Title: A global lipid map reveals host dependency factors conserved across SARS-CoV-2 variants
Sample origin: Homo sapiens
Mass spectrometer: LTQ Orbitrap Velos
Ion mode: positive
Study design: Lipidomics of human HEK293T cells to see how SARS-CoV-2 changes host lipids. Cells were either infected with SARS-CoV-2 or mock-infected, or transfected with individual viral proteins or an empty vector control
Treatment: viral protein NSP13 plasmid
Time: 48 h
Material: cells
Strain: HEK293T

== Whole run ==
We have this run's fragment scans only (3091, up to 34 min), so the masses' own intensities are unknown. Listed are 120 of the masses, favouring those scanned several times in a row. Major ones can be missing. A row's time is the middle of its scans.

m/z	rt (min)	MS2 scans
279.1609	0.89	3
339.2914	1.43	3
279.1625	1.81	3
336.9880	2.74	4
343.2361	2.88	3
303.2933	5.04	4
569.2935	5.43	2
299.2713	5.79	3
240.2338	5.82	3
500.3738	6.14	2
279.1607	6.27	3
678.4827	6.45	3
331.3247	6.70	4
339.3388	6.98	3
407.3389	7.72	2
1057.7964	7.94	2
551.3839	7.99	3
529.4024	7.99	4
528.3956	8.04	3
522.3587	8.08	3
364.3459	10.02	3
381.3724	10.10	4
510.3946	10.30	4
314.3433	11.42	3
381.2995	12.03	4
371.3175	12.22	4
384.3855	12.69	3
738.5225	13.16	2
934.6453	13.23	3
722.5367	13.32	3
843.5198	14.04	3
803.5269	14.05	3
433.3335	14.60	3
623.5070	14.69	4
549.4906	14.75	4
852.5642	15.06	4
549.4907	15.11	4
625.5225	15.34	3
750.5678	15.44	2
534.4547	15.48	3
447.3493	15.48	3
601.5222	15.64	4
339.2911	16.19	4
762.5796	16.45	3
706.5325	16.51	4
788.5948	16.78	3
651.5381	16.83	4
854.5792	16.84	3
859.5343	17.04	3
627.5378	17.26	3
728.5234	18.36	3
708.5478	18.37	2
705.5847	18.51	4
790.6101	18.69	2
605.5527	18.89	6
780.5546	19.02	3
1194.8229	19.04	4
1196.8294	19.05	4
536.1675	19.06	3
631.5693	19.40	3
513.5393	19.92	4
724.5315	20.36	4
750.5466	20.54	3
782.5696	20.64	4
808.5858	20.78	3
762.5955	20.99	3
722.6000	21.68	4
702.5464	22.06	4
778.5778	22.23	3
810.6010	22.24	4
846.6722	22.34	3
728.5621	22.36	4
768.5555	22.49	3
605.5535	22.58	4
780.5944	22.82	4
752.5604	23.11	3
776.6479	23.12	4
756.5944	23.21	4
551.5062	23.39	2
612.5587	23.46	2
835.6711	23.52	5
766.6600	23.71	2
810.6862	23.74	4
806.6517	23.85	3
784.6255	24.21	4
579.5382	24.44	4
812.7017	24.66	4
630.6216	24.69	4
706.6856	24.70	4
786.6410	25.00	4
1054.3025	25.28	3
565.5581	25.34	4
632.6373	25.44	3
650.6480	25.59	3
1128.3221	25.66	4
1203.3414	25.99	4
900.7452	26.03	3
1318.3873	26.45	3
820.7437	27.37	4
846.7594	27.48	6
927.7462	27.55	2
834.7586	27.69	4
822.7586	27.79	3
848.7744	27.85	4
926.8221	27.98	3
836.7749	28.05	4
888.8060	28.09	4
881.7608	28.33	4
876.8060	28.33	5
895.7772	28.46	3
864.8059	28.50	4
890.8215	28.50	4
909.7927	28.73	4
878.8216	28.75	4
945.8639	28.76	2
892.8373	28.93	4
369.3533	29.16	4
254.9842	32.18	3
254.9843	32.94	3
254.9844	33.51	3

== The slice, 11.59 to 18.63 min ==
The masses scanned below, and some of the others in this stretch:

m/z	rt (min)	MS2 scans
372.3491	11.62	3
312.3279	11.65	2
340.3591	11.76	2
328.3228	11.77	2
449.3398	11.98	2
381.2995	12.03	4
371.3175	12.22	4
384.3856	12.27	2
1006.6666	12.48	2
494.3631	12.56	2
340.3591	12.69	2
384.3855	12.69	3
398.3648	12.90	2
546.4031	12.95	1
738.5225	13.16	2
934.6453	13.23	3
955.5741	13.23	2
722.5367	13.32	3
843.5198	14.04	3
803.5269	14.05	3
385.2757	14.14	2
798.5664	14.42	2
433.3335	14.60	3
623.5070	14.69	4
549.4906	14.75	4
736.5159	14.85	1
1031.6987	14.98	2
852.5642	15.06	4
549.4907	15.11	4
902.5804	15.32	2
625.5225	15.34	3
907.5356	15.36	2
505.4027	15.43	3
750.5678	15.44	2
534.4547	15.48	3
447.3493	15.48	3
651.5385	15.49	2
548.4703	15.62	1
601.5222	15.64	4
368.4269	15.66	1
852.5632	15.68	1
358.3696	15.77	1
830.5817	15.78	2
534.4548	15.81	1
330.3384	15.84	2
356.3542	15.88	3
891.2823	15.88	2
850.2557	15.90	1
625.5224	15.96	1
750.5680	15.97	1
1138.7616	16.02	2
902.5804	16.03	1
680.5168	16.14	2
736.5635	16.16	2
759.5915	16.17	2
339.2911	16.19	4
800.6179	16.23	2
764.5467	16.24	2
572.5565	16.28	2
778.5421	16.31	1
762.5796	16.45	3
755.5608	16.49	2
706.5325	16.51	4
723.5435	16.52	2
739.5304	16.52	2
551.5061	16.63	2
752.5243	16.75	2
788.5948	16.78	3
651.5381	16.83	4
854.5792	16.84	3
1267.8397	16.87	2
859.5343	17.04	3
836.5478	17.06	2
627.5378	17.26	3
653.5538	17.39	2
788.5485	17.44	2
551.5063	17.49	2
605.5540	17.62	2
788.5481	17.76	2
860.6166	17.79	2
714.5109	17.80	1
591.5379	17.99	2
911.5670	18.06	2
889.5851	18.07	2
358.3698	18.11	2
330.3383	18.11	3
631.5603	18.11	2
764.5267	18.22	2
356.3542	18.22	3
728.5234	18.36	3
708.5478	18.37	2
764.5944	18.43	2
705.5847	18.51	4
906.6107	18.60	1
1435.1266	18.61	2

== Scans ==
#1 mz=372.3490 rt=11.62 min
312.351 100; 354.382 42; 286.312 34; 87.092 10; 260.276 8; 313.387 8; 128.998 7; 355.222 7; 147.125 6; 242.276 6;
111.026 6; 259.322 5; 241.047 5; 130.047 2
Ion formula probably C22H46NO3+. Much of the strong signal is not assigned to this ion.

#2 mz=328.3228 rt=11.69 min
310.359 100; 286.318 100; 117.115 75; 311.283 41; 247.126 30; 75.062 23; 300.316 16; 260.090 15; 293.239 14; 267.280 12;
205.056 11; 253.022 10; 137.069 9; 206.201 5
Ion formula probably C20H42NO2+. Much of the strong signal is not assigned to this ion.

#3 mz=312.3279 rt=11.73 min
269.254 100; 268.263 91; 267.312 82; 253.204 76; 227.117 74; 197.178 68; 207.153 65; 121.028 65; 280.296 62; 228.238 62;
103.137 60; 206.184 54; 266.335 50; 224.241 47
Ion formula probably C20H42NO+. Much of the strong signal is not assigned to this ion.

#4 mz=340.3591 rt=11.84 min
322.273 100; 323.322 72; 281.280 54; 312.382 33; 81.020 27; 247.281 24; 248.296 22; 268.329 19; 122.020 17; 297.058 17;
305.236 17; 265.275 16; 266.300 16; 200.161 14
Ion formula probably C22H46NO+. This scan alone may not settle the call. Much of the strong signal is not assigned to this ion.

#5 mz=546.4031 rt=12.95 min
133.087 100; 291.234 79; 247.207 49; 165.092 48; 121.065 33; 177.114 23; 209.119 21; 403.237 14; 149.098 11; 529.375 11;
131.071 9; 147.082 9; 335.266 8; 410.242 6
Ion formula C29H56NO8+; adduct and structure open. Estimated probability 1.00.
Fragment ions:
  529.375 = C29H53O8+ (NH3 lost)
  291.234 = C19H31O2+
  247.207 = C17H27O+
  209.119 = C12H17O3+
  165.092 = C10H13O2+
  149.098 = C10H13O+
  147.082 = C10H11O+
  131.071 = C6H11O3+
  121.065 = C8H9O+

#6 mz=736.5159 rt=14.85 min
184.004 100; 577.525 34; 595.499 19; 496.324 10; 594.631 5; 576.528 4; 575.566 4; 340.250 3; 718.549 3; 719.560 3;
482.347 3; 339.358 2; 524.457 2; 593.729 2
Ion formula probably C38H75NO10P+. Estimated probability 0.63.

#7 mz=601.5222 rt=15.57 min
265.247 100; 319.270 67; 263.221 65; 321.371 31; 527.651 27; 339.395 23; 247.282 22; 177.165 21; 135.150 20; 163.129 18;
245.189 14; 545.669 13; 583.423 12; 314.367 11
Ion formula probably C39H69O4+. This scan alone may not settle the call. Much of the strong signal is not assigned to this ion.

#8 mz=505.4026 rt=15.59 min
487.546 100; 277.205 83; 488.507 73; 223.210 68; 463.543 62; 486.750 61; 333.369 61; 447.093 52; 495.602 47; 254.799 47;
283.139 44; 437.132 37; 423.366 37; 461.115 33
Ion formula probably C30H53N2O4+. This scan alone may not settle the call. Much of the strong signal is not assigned to this ion.

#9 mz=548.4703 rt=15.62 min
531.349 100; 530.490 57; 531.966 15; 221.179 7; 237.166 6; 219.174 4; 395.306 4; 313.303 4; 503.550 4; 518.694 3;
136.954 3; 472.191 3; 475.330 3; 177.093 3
Ion formula probably C34H62NO4+. This scan alone may not settle the call. Much of the strong signal is not assigned to this ion.

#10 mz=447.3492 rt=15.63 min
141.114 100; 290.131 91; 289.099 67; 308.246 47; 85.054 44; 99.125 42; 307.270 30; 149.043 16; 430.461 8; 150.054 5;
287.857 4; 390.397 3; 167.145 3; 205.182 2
Ion formula probably C28H47O4+. This scan alone may not settle the call. Much of the strong signal is not assigned to this ion.

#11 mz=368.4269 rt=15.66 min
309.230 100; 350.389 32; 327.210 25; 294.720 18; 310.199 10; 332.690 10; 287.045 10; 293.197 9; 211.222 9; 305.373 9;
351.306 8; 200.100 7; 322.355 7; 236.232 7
Ion formula probably C25H54N+. Much of the strong signal is not assigned to this ion.

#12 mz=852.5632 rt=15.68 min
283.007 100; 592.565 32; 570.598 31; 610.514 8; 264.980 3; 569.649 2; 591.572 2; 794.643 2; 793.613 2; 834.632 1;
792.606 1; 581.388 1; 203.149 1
Ion formula probably C43H83NO13P+. This scan alone may not settle the call.

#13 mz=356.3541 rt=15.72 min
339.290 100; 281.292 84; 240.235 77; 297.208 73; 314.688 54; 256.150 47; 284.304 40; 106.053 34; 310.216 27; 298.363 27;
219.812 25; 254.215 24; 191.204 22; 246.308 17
Ion formula probably C22H46NO2+. Much of the strong signal is not assigned to this ion.

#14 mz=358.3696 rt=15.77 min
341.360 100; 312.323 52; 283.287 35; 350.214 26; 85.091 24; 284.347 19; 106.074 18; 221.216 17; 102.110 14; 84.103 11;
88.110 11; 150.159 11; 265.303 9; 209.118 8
Ion formula probably C22H48NO2+.

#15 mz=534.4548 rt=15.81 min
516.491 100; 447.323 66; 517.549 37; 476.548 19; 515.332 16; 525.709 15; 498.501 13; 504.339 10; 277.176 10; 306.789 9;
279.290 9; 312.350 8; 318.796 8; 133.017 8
Ion formula probably C33H60NO4+. This scan alone may not settle the call. Much of the strong signal is not assigned to this ion.

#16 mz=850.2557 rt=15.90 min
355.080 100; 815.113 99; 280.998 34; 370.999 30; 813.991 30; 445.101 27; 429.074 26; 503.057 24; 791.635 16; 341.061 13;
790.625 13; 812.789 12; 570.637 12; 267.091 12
Reads as siloxane background ion. This scan alone may not settle the call. Estimated probability 0.93.

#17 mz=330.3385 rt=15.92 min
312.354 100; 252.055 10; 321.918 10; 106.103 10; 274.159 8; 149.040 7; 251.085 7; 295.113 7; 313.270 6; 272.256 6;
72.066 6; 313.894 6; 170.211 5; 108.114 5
Ion formula probably C20H44NO2+. Much of the strong signal is not assigned to this ion.

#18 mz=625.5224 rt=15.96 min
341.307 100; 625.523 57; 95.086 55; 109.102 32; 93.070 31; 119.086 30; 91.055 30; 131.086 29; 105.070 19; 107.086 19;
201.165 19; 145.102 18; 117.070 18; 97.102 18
Ion formula probably C41H69O4+.
Fragment ions:
  625.523 = C41H69O4+ (precursor)
  341.307 = C21H41O3+
  201.165 = C15H21+
  145.102 = C11H13+
  131.086 = C10H11+
  119.086 = C9H11+
  117.070 = C9H9+
  109.102 = C8H13+
  107.086 = C8H11+
  105.070 = C8H9+
  97.102 = C7H13+
  95.086 = C7H11+
  93.070 = C7H9+
  91.055 = C7H7+

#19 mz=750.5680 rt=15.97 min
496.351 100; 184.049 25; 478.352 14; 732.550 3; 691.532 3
Ion formula probably C40H81NO9P+. This scan alone may not settle the call.

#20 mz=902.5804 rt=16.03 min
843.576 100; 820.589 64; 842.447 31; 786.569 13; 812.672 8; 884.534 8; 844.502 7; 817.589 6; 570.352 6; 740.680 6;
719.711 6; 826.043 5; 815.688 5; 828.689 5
Ion formula probably C47H85NO13P+. This scan alone may not settle the call.

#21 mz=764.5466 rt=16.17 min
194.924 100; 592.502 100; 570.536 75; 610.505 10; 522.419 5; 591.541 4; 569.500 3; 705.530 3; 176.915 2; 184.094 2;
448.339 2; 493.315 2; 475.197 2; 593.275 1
Ion formula probably C40H79NO10P+. This scan alone may not settle the call.

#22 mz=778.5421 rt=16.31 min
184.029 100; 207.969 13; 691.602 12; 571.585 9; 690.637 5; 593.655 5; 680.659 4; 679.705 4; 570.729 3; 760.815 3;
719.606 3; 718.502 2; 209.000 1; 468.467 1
Ion formula probably C44H77NO8P+. Estimated probability 0.74.
Fragment ions:
  571.585 = C40H75O+
  184.029 = C8H9O3P+•

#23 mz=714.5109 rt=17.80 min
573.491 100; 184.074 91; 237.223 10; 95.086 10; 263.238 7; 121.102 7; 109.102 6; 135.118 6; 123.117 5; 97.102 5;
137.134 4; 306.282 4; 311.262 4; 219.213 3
Ion formula C39H73NO8P+; adduct and structure open. Estimated probability 0.99.
Fragment ions:
  573.491 = C37H65O4+
  263.238 = C18H31O+
  237.223 = C16H29O+
  184.074 = C5H15NO4P+
  137.134 = C10H17+
  135.118 = C10H15+
  123.117 = C9H15+
  121.102 = C9H13+
  109.102 = C8H13+
  97.102 = C7H13+
  95.086 = C7H11+

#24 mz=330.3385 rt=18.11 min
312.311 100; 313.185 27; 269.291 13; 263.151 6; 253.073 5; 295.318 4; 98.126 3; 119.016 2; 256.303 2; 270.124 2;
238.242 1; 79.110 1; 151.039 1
Ion formula probably C20H44NO2+. Much of the strong signal is not assigned to this ion.

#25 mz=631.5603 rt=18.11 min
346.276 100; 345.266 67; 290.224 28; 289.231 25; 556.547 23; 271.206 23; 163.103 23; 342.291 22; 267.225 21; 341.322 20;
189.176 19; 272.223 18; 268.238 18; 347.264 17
Unknown.

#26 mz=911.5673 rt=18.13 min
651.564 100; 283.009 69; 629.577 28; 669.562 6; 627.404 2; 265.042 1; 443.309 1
C47H85NaO13P+; most likely C47H85O13P as [M+Na]+. No structure assigned. This scan alone may not settle the call. Estimated probability 0.76.
Fragment ions:
  629.577 = C38H77O6+

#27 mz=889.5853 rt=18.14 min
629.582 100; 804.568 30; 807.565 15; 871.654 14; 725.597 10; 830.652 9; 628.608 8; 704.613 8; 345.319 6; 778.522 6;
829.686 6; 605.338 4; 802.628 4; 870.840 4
Elutes with scan 26, and together they fit one molecule, C47H85O13P, as [M+Na]+ there and [M+H]+ here. A weak lead: PI 38:3, C47H85O13P, [M+H]+. This scan alone may not settle the call. Estimated probability 0.69.
Fragment ions:
  725.597 = C43H81O8+

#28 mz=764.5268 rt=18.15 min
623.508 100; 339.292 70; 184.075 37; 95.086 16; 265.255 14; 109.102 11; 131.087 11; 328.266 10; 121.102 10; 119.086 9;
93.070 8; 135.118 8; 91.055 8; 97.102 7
Ion formula C43H75NO8P+; adduct and structure open. Estimated probability 0.94. Class: Glycerophospholipids. This scan alone may not settle the call.
Fragment ions:
  623.508 = C41H67O4+
  339.292 = C21H39O3+
  328.266 = C22H34NO+
  265.255 = C18H33O+
  184.075 = C5H15NO4P+
  135.118 = C10H15+
  131.087 = C10H11+
  121.102 = C9H13+
  119.086 = C9H11+
  109.102 = C8H13+
  97.102 = C7H13+
  95.086 = C7H11+
  93.070 = C7H9+
  91.055 = C7H7+

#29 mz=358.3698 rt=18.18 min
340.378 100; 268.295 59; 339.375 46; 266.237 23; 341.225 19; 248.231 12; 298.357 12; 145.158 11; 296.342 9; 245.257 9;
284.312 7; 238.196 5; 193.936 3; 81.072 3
Ion formula probably C22H48NO2+. This scan alone may not settle the call. Much of the strong signal is not assigned to this ion.

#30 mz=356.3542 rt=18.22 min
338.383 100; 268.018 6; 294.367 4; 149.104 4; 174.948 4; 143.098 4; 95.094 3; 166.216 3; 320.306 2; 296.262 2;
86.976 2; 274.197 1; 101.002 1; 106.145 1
Ion formula probably C22H46NO2+. Much of the strong signal is not assigned to this ion.

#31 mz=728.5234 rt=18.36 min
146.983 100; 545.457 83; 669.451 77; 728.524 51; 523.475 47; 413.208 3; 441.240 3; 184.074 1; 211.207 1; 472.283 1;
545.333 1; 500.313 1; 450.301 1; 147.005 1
C38H76NNaO8P+; most likely C38H76NO8P as [M+Na]+. No structure assigned. Estimated probability 0.90.
Fragment ions:
  728.524 = C38H76NNaO8P+ (precursor)
  669.451 = C35H67NaO8P+ (C3H9N lost)
  545.457 = C33H62NaO4+
  523.475 = C33H63O4+
  146.983 = C2H5NaO4P+

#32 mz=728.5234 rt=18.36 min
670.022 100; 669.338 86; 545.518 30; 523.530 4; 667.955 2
Ion formula C38H76NNaO8P+; adduct and structure open. This scan alone may not settle the call. Much of the strong signal is not assigned to this ion.

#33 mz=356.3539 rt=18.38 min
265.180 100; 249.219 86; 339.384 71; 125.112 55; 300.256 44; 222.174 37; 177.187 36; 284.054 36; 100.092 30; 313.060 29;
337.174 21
Ion formula probably C22H46NO2+.

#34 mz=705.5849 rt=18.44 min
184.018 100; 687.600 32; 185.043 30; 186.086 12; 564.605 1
Ion formula probably C47H77O4+. This scan alone may not settle the call. Much of the strong signal is not assigned to this ion.

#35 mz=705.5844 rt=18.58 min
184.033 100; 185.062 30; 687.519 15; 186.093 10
Ion formula probably C47H77O4+. This scan alone may not settle the call. Much of the strong signal is not assigned to this ion.

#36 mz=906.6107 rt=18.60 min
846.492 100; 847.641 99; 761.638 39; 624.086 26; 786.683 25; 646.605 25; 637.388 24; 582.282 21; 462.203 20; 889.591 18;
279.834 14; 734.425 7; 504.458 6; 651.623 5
Ion formula probably C47H89NO13P+. Another ion of the same compound would help confirm this.

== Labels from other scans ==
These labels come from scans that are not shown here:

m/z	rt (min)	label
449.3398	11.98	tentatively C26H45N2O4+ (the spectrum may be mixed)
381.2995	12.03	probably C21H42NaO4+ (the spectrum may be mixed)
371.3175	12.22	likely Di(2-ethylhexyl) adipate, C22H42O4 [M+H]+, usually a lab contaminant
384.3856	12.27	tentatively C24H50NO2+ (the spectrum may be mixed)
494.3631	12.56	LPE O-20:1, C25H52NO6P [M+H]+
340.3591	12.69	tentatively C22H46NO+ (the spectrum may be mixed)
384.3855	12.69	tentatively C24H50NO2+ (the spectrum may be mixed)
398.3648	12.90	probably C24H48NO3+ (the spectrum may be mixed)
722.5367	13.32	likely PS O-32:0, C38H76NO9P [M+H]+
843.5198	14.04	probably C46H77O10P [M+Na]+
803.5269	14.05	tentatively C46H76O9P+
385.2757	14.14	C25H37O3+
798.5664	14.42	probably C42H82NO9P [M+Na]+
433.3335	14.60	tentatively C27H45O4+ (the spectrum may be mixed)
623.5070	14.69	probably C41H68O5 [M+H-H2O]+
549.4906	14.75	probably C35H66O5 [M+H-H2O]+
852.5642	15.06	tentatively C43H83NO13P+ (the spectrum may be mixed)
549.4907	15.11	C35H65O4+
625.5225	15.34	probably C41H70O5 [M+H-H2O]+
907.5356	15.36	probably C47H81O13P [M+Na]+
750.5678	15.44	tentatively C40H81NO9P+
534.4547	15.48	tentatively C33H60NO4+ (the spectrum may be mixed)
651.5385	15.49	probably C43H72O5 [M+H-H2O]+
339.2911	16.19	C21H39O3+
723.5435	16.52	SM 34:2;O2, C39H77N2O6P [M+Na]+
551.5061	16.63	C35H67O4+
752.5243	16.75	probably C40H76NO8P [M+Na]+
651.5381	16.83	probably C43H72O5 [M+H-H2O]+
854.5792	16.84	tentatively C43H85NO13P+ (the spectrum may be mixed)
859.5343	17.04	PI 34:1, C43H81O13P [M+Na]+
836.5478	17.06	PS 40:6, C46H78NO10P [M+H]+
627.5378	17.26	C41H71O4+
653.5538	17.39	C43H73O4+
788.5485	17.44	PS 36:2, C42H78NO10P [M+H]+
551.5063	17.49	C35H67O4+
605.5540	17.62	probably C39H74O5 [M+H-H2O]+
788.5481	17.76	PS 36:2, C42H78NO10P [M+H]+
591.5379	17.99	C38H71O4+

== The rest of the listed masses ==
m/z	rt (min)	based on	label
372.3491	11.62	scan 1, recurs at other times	tentatively C22H46NO3+ (the spectrum may be mixed) (perhaps background, or a peak's tail)
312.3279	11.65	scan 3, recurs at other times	tentatively C20H42NO+ (the spectrum may be mixed) (perhaps background, or a peak's tail)
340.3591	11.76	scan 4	tentatively C22H46NO+ (the spectrum may be mixed)
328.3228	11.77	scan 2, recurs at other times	tentatively C20H42NO2+ (the spectrum may be mixed) (perhaps background, or a peak's tail)
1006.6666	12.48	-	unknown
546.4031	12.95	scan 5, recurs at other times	C29H56NO8+ (perhaps background, or a peak's tail)
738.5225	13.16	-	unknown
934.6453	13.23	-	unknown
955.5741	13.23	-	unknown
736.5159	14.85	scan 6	tentatively C38H75NO10P+
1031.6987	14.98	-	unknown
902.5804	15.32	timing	probably [M+NH4]+ of the molecule that gives 907.5356 (C47H81O13P)
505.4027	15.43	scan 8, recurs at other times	tentatively C30H53N2O4+ (the spectrum may be mixed) (perhaps background, or a peak's tail)
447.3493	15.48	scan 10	tentatively C28H47O4+ (the spectrum may be mixed)
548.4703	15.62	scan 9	tentatively C34H62NO4+ (the spectrum may be mixed)
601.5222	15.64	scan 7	tentatively C39H69O4+ (the spectrum may be mixed)
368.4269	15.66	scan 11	tentatively C25H54N+ (the spectrum may be mixed)
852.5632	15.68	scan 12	tentatively C43H83NO13P+
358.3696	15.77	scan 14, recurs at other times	tentatively C22H48NO2+ (perhaps background, or a peak's tail)
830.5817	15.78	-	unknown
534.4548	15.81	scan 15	tentatively C33H60NO4+ (the spectrum may be mixed)
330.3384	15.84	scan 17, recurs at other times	tentatively C20H44NO2+ (the spectrum may be mixed) (perhaps background, or a peak's tail)
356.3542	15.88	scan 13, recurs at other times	tentatively C22H46NO2+ (the spectrum may be mixed) (perhaps background, or a peak's tail)
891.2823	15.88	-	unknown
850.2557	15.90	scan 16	probably a siloxane background ion
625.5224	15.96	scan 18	tentatively C41H69O4+
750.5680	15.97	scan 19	tentatively C40H81NO9P+
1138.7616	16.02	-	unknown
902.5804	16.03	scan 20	tentatively C47H85NO13P+
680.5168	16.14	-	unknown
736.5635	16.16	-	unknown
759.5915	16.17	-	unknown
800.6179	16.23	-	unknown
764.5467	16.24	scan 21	tentatively C40H79NO10P+
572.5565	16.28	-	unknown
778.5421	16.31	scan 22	tentatively C44H77NO8P+
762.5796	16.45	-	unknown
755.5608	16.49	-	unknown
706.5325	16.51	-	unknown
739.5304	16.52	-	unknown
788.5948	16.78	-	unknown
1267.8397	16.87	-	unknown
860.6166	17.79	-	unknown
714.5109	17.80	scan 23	C39H73NO8P+
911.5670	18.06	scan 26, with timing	probably [M+Na]+ of the molecule that gives 889.5851 (tentatively PI 38:3)
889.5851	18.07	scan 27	tentatively PI 38:3, C47H85O13P [M+H]+
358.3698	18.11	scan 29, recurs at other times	tentatively C22H48NO2+ (the spectrum may be mixed) (perhaps background, or a peak's tail)
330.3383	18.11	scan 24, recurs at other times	tentatively C20H44NO2+ (the spectrum may be mixed) (perhaps background, or a peak's tail)
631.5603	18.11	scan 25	unknown
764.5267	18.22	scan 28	probably C43H75NO8P+
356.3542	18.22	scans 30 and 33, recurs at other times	tentatively C22H46NO2+ (the spectrum may be mixed) (perhaps background, or a peak's tail)
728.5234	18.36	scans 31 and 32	probably C38H76NO8P [M+Na]+
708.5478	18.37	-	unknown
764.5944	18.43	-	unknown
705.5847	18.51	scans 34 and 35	tentatively C47H77O4+ (the spectrum may be mixed)
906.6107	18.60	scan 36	tentatively C47H89NO13P+
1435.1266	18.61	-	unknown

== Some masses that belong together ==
- At 15.36 min, 2 masses probably come from one molecule, C47H81O13P: 907.5356 [M+Na]+ and 902.5804 [M+NH4]+.
- At 18.07 min, 2 masses probably come from one molecule, tentatively PI 38:3 (C47H85O13P): 889.5851 [M+H]+ and 911.5670 [M+Na]+.